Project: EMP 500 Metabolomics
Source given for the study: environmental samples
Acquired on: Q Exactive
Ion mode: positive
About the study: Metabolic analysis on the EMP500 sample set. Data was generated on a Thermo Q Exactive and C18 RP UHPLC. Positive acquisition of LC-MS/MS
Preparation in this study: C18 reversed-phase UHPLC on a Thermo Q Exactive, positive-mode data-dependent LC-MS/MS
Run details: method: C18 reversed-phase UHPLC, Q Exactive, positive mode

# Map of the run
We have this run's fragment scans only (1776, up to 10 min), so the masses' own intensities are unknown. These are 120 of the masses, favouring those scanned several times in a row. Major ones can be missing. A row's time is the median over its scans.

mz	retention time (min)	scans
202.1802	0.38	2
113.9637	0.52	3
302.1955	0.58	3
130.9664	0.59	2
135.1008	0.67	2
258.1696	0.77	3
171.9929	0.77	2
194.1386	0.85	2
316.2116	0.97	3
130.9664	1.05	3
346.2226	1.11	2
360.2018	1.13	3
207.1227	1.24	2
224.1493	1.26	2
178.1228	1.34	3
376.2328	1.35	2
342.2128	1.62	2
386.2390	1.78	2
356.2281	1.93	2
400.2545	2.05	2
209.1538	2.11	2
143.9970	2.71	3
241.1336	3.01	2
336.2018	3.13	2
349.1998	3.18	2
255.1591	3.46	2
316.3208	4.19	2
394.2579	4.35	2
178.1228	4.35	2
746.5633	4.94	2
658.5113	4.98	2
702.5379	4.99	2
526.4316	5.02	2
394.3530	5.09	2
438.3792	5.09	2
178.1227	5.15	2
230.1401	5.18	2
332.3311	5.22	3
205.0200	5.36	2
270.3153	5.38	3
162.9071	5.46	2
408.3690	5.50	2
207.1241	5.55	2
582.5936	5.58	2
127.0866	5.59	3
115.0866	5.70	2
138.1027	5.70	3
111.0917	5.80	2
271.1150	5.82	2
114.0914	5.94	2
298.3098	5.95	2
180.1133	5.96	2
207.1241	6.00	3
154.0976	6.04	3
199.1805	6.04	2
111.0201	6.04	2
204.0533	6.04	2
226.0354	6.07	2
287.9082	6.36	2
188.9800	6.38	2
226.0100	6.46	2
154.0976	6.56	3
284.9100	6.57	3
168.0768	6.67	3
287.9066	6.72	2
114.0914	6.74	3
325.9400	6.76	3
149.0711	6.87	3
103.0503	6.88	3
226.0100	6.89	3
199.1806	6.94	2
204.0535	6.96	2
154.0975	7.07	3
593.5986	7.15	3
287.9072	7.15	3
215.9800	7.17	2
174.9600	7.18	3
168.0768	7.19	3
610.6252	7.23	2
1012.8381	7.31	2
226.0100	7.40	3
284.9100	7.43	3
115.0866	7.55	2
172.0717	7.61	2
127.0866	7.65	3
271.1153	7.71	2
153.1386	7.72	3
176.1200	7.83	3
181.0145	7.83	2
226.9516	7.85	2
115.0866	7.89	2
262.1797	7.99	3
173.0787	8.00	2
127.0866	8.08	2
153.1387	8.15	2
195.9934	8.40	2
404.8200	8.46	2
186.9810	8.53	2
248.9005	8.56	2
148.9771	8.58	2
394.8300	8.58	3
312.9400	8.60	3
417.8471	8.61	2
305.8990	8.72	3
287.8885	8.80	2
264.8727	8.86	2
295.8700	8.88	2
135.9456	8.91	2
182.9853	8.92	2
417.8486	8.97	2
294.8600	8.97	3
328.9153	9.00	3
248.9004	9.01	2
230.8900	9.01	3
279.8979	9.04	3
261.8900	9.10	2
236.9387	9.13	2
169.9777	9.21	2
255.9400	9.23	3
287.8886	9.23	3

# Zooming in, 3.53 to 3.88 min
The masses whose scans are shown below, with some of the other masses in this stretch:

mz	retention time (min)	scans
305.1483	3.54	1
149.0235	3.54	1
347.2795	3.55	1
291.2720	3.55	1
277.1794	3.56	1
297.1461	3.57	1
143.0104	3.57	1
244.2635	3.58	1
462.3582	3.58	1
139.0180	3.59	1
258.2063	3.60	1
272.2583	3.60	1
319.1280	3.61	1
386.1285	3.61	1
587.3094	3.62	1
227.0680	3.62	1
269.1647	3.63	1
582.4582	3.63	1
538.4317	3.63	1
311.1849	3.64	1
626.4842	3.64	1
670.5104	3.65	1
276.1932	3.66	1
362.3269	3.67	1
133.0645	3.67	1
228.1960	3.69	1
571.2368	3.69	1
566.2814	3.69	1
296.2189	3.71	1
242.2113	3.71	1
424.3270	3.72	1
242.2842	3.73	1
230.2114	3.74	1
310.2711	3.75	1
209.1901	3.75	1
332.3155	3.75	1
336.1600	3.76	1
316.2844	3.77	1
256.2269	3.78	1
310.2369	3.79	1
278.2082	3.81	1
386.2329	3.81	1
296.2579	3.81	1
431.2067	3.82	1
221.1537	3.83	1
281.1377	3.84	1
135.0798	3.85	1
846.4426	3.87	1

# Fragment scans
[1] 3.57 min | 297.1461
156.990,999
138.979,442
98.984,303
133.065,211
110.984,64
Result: Best ion formula, uncertain: C17H22NaO3+. Another ion of the same compound would help confirm this. Estimated probability 0.85.
Peak assignments:
- 133.065: C9H9O+

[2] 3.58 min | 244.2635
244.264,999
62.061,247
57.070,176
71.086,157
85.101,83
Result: C15H34NO+; most likely C15H33NO as [M+H]+. No structure assigned. Estimated probability 0.99.
Structure candidates for C15H33NO [M+H]+, most likely first:
- 2-(tridecan-2-ylamino)ethanol, CCCCCCCCCCCC(C)NCCO 0.16
- not listed 0.84
Peak assignments:
- 57.070: C4H9+
- 62.061: C2H8NO+
- 71.086: C5H11+
- 85.101: C6H13+
- 244.264: C15H34NO+ (precursor)

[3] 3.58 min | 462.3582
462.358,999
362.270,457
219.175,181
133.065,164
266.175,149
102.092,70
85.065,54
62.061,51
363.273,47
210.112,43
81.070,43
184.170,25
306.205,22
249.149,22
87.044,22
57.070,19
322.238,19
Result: C28H48NO4+; most likely C28H47NO4 as [M+H]+. No structure assigned. Estimated probability 0.98.
Structure candidates for C28H47NO4 [M+H]+, most likely first:
- CC(C)(C)c1cc(CCC(=O)OCCN2C(C)(C)CC(O)CC2(C)C)cc(C(C)(C)C)c1O (in silico) 0.18
- CC(C)(C)c1cc(CCC(=O)OC2CC(C)(C)N(CCO)C(C)(C)C2)cc(C(C)(C)C)c1O 0.06
- CCCCc1cc(CCC(=O)OCCN2C(C)(C)CC(O)CC2(C)C)cc(CCCC)c1O 0.05
- not listed 0.71
Peak assignments:
- 57.070: C4H9+
- 62.061: C2H8NO+
- 81.070: C6H9+
- 85.065: C5H9O+
- 87.044: C4H7O2+
- 102.092: C5H12NO+
- 133.065: C9H9O+
- 184.170: C11H22NO+
- 210.112: C11H16NO3+
- 219.175: C15H23O+
- 249.149: C15H21O3+
- 266.175: C15H24NO3+
- 322.238: C19H32NO3+
- 362.270: C22H36NO3+
- 462.358: C28H48NO4+ (precursor)

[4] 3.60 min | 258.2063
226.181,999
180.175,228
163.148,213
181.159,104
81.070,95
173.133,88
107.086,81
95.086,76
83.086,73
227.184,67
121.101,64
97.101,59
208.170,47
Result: Ion formula C14H28NO3+; adduct and structure open. Estimated probability 1.00. Likely class: Fatty Acyls.
Peak assignments:
- 81.070: C6H9+
- 83.086: C6H11+
- 95.086: C7H11+
- 97.101: C7H13+
- 107.086: C8H11+
- 121.101: C9H13+
- 163.148: C12H19+
- 173.133: C13H17+
- 180.175: C12H22N+ (C2H6O3 lost)
- 181.159: C12H21O+ (C2H7NO2 lost)
- 208.170: C13H22NO+
- 226.181: C13H24NO2+ (CH4O lost)

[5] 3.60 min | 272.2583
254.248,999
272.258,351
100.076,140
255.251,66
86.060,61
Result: C16H34NO2+; most likely C16H33NO2 as [M+H]+. No structure assigned. Estimated probability 0.81.
Structure candidates for C16H33NO2 [M+H]+, most likely first:
- CCCCCCCCCCCCN1CCOC(O)C1 (in silico) 0.11
- not listed 0.89
Peak assignments:
- 86.060: C4H8NO+
- 100.076: C5H10NO+
- 254.248: C16H32NO+ (H2O lost)
- 272.258: C16H34NO2+ (precursor)

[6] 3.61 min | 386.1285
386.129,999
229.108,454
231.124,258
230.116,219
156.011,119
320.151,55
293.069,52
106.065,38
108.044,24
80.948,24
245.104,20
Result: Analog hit: Sulfapyrazole | Cc1cc(NS(=O)(=O)c2ccc(N)cc2)n(-c2ccccc2)n1 | [M+H]+ | delta +57.0215 | +C2H3NO. Likely C18H19N5O3S, observed as [M+H]+. The formula is firmer than the structure.
Peak assignments:
- 106.065: C7H8N+
- 108.044: C6H6NO+
- 156.011: C6H6NO2S+
- 229.108: C12H13N4O+
- 230.116: C12H14N4O+•
- 231.124: C12H15N4O+
- 386.129: C18H20N5O3S+ (precursor)

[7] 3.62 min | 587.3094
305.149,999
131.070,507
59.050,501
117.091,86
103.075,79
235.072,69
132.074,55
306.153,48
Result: Low-mass fragments fit 131.070 C6H11O3+, 117.091 C6H13O2+, 103.075 C5H11O2+, 59.050 C3H7O+. Formula candidates: C31H49NaO7P+, score 0.12. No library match.

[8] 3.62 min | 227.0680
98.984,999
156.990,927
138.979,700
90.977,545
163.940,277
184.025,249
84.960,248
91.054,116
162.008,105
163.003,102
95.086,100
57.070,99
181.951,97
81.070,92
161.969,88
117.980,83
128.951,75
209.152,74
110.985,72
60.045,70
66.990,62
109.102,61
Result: Best ion formula, uncertain: C7H16O6P+. Estimated probability 0.73. Likely class: Organic phosphoric acids and derivatives.
Peak assignments:
- 57.070: C4H9+
- 81.070: C6H9+
- 91.054: C7H7+
- 95.086: C7H11+
- 98.984: H4O4P+
- 110.985: CH4O4P+
- 138.979: C2H4O5P+ (C5H12O lost)
- 156.990: C2H6O6P+ (C5H10 lost)

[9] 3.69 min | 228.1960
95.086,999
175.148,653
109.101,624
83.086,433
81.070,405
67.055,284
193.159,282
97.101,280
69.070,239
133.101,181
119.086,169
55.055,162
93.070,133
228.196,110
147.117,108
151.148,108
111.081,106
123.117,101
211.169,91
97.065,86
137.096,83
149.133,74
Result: Ion formula C13H26NO2+; adduct and structure open. Estimated probability 1.00. Likely class: Fatty Acyls.
Peak assignments:
- 55.055: C4H7+
- 67.055: C5H7+
- 69.070: C5H9+
- 81.070: C6H9+
- 83.086: C6H11+
- 93.070: C7H9+
- 95.086: C7H11+
- 97.065: C6H9O+
- 97.101: C7H13+
- 109.101: C8H13+
- 111.081: C7H11O+
- 119.086: C9H11+
- 123.117: C9H15+
- 133.101: C10H13+
- 147.117: C11H15+
- 149.133: C11H17+
- 151.148: C11H19+ (C2H7NO2 lost)
- 175.148: C13H19+ (2 H2O + NH3 lost)
- 193.159: C13H21O+ (H2O + NH3 lost)
- 211.169: C13H23O2+ (NH3 lost)
- 228.196: C13H26NO2+ (precursor)

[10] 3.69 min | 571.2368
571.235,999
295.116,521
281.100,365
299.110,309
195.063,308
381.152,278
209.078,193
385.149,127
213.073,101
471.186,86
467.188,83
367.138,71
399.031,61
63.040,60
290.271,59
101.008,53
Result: C25H40NaO13+; most likely C25H40O13 as [M+Na]+. No structure assigned. Estimated probability 0.98. Likely class: Carboxylic acids and derivatives.
Structure candidates for C25H40O13 [M+Na]+, most likely first:
- COC(=O)CC(C)OC(=O)CC(C)OC(=O)CC(C)OC(=O)CC(C)OC(=O)CC(C)OC(=O)CC(C)O (in silico) 0.18
- CCC(O)C(=O)OC(CC)C(=O)OC(CC)C(=O)OC(CC)C(=O)OC(CC)C(=O)OC(CC)C(=O)OC 0.04
- not listed 0.78
Peak assignments:
- 195.063: C8H12NaO4+
- 209.078: C9H14NaO4+
- 213.073: C8H14NaO5+
- 281.100: C12H18NaO6+
- 295.116: C13H20NaO6+
- 299.110: C12H20NaO7+
- 367.138: C18H23O8+
- 381.152: C17H26NaO8+
- 385.149: C18H25O9+
- 467.188: C21H32NaO10+
- 571.235: C25H40NaO13+ (precursor)

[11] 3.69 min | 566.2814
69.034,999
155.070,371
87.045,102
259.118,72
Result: Elutes with scan 10, and the two masses fit one molecule, C25H40O13, as [M+Na]+ there and [M+NH4]+ here. So this ion is probably C25H44NO13+.
Structure candidates for C25H40O13 [M+NH4]+, most likely first:
- COC(=O)CC(C)OC(=O)CC(C)OC(=O)CC(C)OC(=O)CC(C)OC(=O)CC(C)OC(=O)CC(C)O (in silico) 0.20
- not listed 0.80
Peak assignments:
- 69.034: C4H5O+
- 87.045: C4H7O2+
- 155.070: C8H11O3+
- 259.118: C12H19O6+

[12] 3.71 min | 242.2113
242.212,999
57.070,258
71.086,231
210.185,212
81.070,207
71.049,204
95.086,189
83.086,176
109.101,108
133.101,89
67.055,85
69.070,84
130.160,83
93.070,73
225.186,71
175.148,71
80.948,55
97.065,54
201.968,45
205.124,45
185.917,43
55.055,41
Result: Ion formula C14H28NO2+; adduct and structure open. Estimated probability 0.98.
Peak assignments:
- 55.055: C4H7+
- 57.070: C4H9+
- 67.055: C5H7+
- 69.070: C5H9+
- 71.049: C4H7O+
- 71.086: C5H11+
- 81.070: C6H9+
- 83.086: C6H11+
- 93.070: C7H9+
- 95.086: C7H11+
- 97.065: C6H9O+
- 109.101: C8H13+
- 133.101: C10H13+
- 175.148: C13H19+
- 210.185: C13H24NO+ (CH4O lost)
- 225.186: C14H25O2+ (NH3 lost)
- 242.212: C14H28NO2+ (precursor)

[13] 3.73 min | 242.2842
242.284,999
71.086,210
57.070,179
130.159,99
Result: Ion formula C16H36N+; adduct and structure open. Estimated probability 1.00. Likely class: Organonitrogen compounds.
Peak assignments:
- 57.070: C4H9+
- 71.086: C5H11+
- 130.159: C8H20N+
- 242.284: C16H36N+ (precursor)

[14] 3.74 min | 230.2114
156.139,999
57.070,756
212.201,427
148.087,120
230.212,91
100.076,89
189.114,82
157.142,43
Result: Best ion formula, uncertain: C13H28NO2+. Another ion of the same compound would help confirm this. Estimated probability 0.88.
Peak assignments:
- 57.070: C4H9+
- 156.139: C9H18NO+ (C4H10O lost)
- 212.201: C13H26NO+ (H2O lost)
- 230.212: C13H28NO2+ (precursor)

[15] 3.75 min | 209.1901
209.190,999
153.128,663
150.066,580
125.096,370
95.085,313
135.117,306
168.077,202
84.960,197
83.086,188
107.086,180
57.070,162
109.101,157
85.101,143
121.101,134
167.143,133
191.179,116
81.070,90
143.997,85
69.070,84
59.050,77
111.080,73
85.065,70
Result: Ion formula C14H25O+; adduct and structure open. Estimated probability 1.00.
Structure candidates for C14H26O2 [M+H-H2O]+, most likely first:
- 2,4,7,9-Tetramethyl-5-decyne-4,7-diol, CC(C)CC(C)(O)C#CC(C)(O)CC(C)C 0.29
- not listed 0.71
Peak assignments:
- 57.070: C4H9+
- 59.050: C3H7O+
- 69.070: C5H9+
- 81.070: C6H9+
- 83.086: C6H11+
- 85.065: C5H9O+
- 85.101: C6H13+
- 95.085: C7H11+
- 107.086: C8H11+
- 109.101: C8H13+
- 111.080: C7H11O+ (C7H14 lost)
- 121.101: C9H13+ (C5H12O lost)
- 125.096: C8H13O+ (C6H12 lost)
- 135.117: C10H15+ (C4H10O lost)
- 153.128: C10H17O+ (C4H8 lost)
- 167.143: C11H19O+ (C3H6 lost)
- 191.179: C14H23+ (H2O lost)
- 209.190: C14H25O+ (precursor)

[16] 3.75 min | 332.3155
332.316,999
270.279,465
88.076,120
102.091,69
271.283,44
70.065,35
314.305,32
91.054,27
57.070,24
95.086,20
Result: Ion formula C19H42NO3+; adduct and structure open. Estimated probability 0.99. Likely class: Organonitrogen compounds.
Peak assignments:
- 57.070: C4H9+
- 70.065: C4H8N+
- 88.076: C4H10NO+
- 91.054: C7H7+
- 95.086: C7H11+
- 102.091: C5H12NO+
- 270.279: C17H36NO+ (C2H6O2 lost)
- 314.305: C19H40NO2+ (H2O lost)
- 332.316: C19H42NO3+ (precursor)

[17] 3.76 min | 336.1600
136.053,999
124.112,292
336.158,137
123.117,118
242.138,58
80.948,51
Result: The ion is best explained as C21H22NO3+.
Peak assignments:
- 123.117: C9H15+
- 124.112: C8H14N+
- 136.053: C8H8O2+•
- 336.158: C21H22NO3+ (precursor)

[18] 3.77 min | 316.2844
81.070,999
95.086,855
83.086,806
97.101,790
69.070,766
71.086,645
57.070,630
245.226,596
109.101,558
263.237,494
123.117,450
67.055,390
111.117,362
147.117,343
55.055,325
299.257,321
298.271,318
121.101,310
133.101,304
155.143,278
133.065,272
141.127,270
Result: Ion formula C18H38NO3+; adduct and structure open. Estimated probability 1.00.
Peak assignments:
- 55.055: C4H7+
- 57.070: C4H9+
- 67.055: C5H7+
- 69.070: C5H9+
- 71.086: C5H11+
- 81.070: C6H9+
- 83.086: C6H11+
- 95.086: C7H11+
- 97.101: C7H13+
- 109.101: C8H13+
- 111.117: C8H15+
- 121.101: C9H13+
- 123.117: C9H15+
- 133.101: C10H13+
- 141.127: C9H17O+
- 147.117: C11H15+
- 155.143: C10H19O+
- 245.226: C18H29+
- 263.237: C18H31O+ (2 H2O + NH3 lost)

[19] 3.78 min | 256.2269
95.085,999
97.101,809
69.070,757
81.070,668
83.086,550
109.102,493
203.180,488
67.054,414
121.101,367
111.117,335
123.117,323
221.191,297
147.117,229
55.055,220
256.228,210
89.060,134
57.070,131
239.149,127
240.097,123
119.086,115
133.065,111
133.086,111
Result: Ion formula C15H30NO2+; adduct and structure open. Estimated probability 1.00.
Peak assignments:
- 55.055: C4H7+
- 57.070: C4H9+
- 67.054: C5H7+
- 69.070: C5H9+
- 81.070: C6H9+
- 83.086: C6H11+
- 95.085: C7H11+
- 97.101: C7H13+
- 109.102: C8H13+
- 111.117: C8H15+
- 119.086: C9H11+
- 121.101: C9H13+
- 123.117: C9H15+
- 203.180: C15H23+ (2 H2O + NH3 lost)
- 221.191: C15H25O+ (H2O + NH3 lost)
- 256.228: C15H30NO2+ (precursor)

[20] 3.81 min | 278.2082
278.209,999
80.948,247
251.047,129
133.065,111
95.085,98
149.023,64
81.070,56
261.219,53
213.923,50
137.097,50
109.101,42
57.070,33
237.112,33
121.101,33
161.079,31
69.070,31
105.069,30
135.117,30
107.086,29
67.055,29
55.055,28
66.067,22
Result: Low-mass fragments fit 109.101 C8H13+, 95.085 C7H11+, 81.070 C6H9+, 69.070 C5H9+, 67.055 C5H7+, 57.070 C4H9+, 55.055 C4H7+. No confident formula. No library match.

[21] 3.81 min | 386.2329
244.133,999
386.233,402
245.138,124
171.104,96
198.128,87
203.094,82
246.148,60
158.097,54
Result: Ion formula C23H32NO4+; adduct and structure open. Estimated probability 0.98.
Peak assignments:
- 158.097: C11H12N+
- 198.128: C14H16N+
- 244.133: C15H18NO2+
- 386.233: C23H32NO4+ (precursor)

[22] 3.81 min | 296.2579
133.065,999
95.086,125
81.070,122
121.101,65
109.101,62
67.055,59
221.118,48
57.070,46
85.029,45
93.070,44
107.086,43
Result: Best ion formula, uncertain: C18H34NO2+. A better scan would help confirm this. Estimated probability 0.88.
Structure candidates, most likely first:
- 2-aminooctadeca-9,12-dienoic acid, CCCCCC=CCC=CCCCCCCC(N)C(=O)O as [M+H]+ 0.17
- CCCCCCC=CCCCCCCCC(O)C(N)C(=O)O as [M+H-H2O]+ (in silico) 0.03
- 2-amino-12-hydroxyoctadec-9-enoic acid, CCCCCCC(O)CC=CCCCCCCC(N)C(=O)O as [M+H-H2O]+ 0.03
- not listed 0.77
Peak assignments:
- 57.070: C4H9+
- 67.055: C5H7+
- 81.070: C6H9+
- 85.029: C4H5O2+
- 93.070: C7H9+
- 95.086: C7H11+
- 107.086: C8H11+
- 109.101: C8H13+
- 121.101: C9H13+
- 133.065: C9H9O+

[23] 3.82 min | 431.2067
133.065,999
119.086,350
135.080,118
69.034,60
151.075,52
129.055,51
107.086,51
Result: Best ion formula, uncertain: C24H31O7+. Estimated probability 0.58.
Peak assignments:
- 69.034: C4H5O+
- 107.086: C8H11+
- 119.086: C9H11+
- 129.055: C6H9O3+
- 133.065: C9H9O+
- 135.080: C9H11O+
- 151.075: C9H11O2+

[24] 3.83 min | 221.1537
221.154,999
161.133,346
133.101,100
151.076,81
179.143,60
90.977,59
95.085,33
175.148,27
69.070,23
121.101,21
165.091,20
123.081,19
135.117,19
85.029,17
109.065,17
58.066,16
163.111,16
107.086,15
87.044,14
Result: Ion formula C14H21O2+; adduct and structure open. Estimated probability 1.00.
Peak assignments:
- 69.070: C5H9+
- 85.029: C4H5O2+
- 87.044: C4H7O2+
- 95.085: C7H11+
- 107.086: C8H11+
- 109.065: C7H9O+
- 121.101: C9H13+
- 123.081: C8H11O+ (C6H10O lost)
- 133.101: C10H13+ (C4H8O2 lost)
- 135.117: C10H15+ (C4H6O2 lost)
- 151.076: C9H11O2+ (C5H10 lost)
- 161.133: C12H17+ (C2H4O2 lost)
- 163.111: C11H15O+ (C3H6O lost)
- 165.091: C10H13O2+ (C4H8 lost)
- 175.148: C13H19+ (CH2O2 lost)
- 179.143: C12H19O+ (C2H2O lost)
- 221.154: C14H21O2+ (precursor)

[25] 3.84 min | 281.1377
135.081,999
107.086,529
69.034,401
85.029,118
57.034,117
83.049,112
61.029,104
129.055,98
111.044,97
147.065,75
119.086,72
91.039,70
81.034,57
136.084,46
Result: Ion formula C15H21O5+; adduct and structure open. Estimated probability 1.00.
Structure candidates for C15H22O6 [M+H-H2O]+, most likely first:
- Cc1ccc(C2OC(CO)C(O)C(C(O)CO)O2)cc1C 0.27
- Cc1ccc(C2OCC(O)C(C(O)C(O)CO)O2)cc1C 0.09
- Cc1ccc(C2OCC(O)C(C(O)C(O)CO)O2)c(C)c1 0.07
- not listed 0.57
Peak assignments:
- 57.034: C3H5O+
- 61.029: C2H5O2+
- 69.034: C4H5O+
- 81.034: C5H5O+
- 83.049: C5H7O+
- 85.029: C4H5O2+
- 91.039: C3H7O3+
- 107.086: C8H11+
- 111.044: C6H7O2+
- 119.086: C9H11+
- 129.055: C6H9O3+
- 135.081: C9H11O+
- 147.065: C6H11O4+

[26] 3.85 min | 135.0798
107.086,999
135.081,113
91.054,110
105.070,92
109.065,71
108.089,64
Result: C9H11O+; most likely C9H10O as [M+H]+. No structure assigned. Estimated probability 0.88. Likely class: Benzene and substituted derivatives.
Structure candidates for C9H10O [M+H]+, most likely first:
- 3,4-Dimethylbenzaldehyde, Cc1ccc(C=O)cc1C 0.15
- 2,4-Dimethylbenzaldehyde, Cc1ccc(C=O)c(C)c1 0.07
- 3,5-Dimethylbenzaldehyde, Cc1cc(C)cc(C=O)c1 0.04
- not listed 0.74
Peak assignments:
- 91.054: C7H7+ (C2H4O lost)
- 105.070: C8H9+ (CH2O lost)
- 107.086: C8H11+ (CO lost)
- 109.065: C7H9O+ (C2H2 lost)
- 135.081: C9H11O+ (precursor)

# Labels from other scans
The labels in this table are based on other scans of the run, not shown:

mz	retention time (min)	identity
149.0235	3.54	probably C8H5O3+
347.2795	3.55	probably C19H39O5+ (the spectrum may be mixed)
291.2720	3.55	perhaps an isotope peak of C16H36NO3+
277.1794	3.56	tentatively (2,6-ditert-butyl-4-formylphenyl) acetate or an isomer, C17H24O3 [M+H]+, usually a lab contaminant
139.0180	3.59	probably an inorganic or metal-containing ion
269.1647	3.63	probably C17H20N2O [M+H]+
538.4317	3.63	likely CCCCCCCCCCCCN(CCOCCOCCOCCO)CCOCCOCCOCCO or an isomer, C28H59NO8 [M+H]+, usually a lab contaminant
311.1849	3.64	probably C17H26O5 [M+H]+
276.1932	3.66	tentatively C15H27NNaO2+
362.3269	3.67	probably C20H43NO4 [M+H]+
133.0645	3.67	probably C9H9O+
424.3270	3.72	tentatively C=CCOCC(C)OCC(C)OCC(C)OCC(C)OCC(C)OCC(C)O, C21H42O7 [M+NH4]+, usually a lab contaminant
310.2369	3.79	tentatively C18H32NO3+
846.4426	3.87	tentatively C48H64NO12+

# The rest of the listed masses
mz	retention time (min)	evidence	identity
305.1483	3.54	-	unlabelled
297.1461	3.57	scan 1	tentatively C17H22NaO3+
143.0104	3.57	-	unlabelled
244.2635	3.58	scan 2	probably C15H33NO [M+H]+
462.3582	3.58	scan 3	probably C28H47NO4 [M+H]+
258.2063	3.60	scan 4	C14H28NO3+
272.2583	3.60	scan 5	probably C16H33NO2 [M+H]+
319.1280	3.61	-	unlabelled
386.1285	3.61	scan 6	probably C18H19N5O3S [M+H]+
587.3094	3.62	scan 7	unlabelled
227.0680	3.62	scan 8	tentatively C7H16O6P+
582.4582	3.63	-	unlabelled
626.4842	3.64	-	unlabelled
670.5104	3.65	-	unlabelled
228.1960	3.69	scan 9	C13H26NO2+
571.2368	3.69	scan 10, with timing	probably [M+Na]+ of the molecule that gives 566.2814 (C25H40O13)
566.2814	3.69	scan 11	probably C25H40O13 [M+NH4]+
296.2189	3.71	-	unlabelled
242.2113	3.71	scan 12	C14H28NO2+
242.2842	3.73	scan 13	C16H36N+
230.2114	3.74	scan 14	tentatively C13H28NO2+
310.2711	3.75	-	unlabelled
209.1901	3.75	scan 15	C14H25O+
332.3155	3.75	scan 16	C19H42NO3+
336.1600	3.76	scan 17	C21H22NO3+
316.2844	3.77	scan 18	C18H38NO3+
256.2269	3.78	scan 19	C15H30NO2+
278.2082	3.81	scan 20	unlabelled
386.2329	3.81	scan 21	C23H32NO4+
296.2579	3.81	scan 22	tentatively C18H34NO2+
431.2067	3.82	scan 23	tentatively C24H31O7+
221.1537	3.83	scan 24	C14H21O2+
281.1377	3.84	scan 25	C15H21O5+
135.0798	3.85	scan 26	probably C9H10O [M+H]+

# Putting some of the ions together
- At 3.69 min, 2 masses probably come from one molecule, C25H40O13: 566.2814 [M+NH4]+ and 571.2368 [M+Na]+.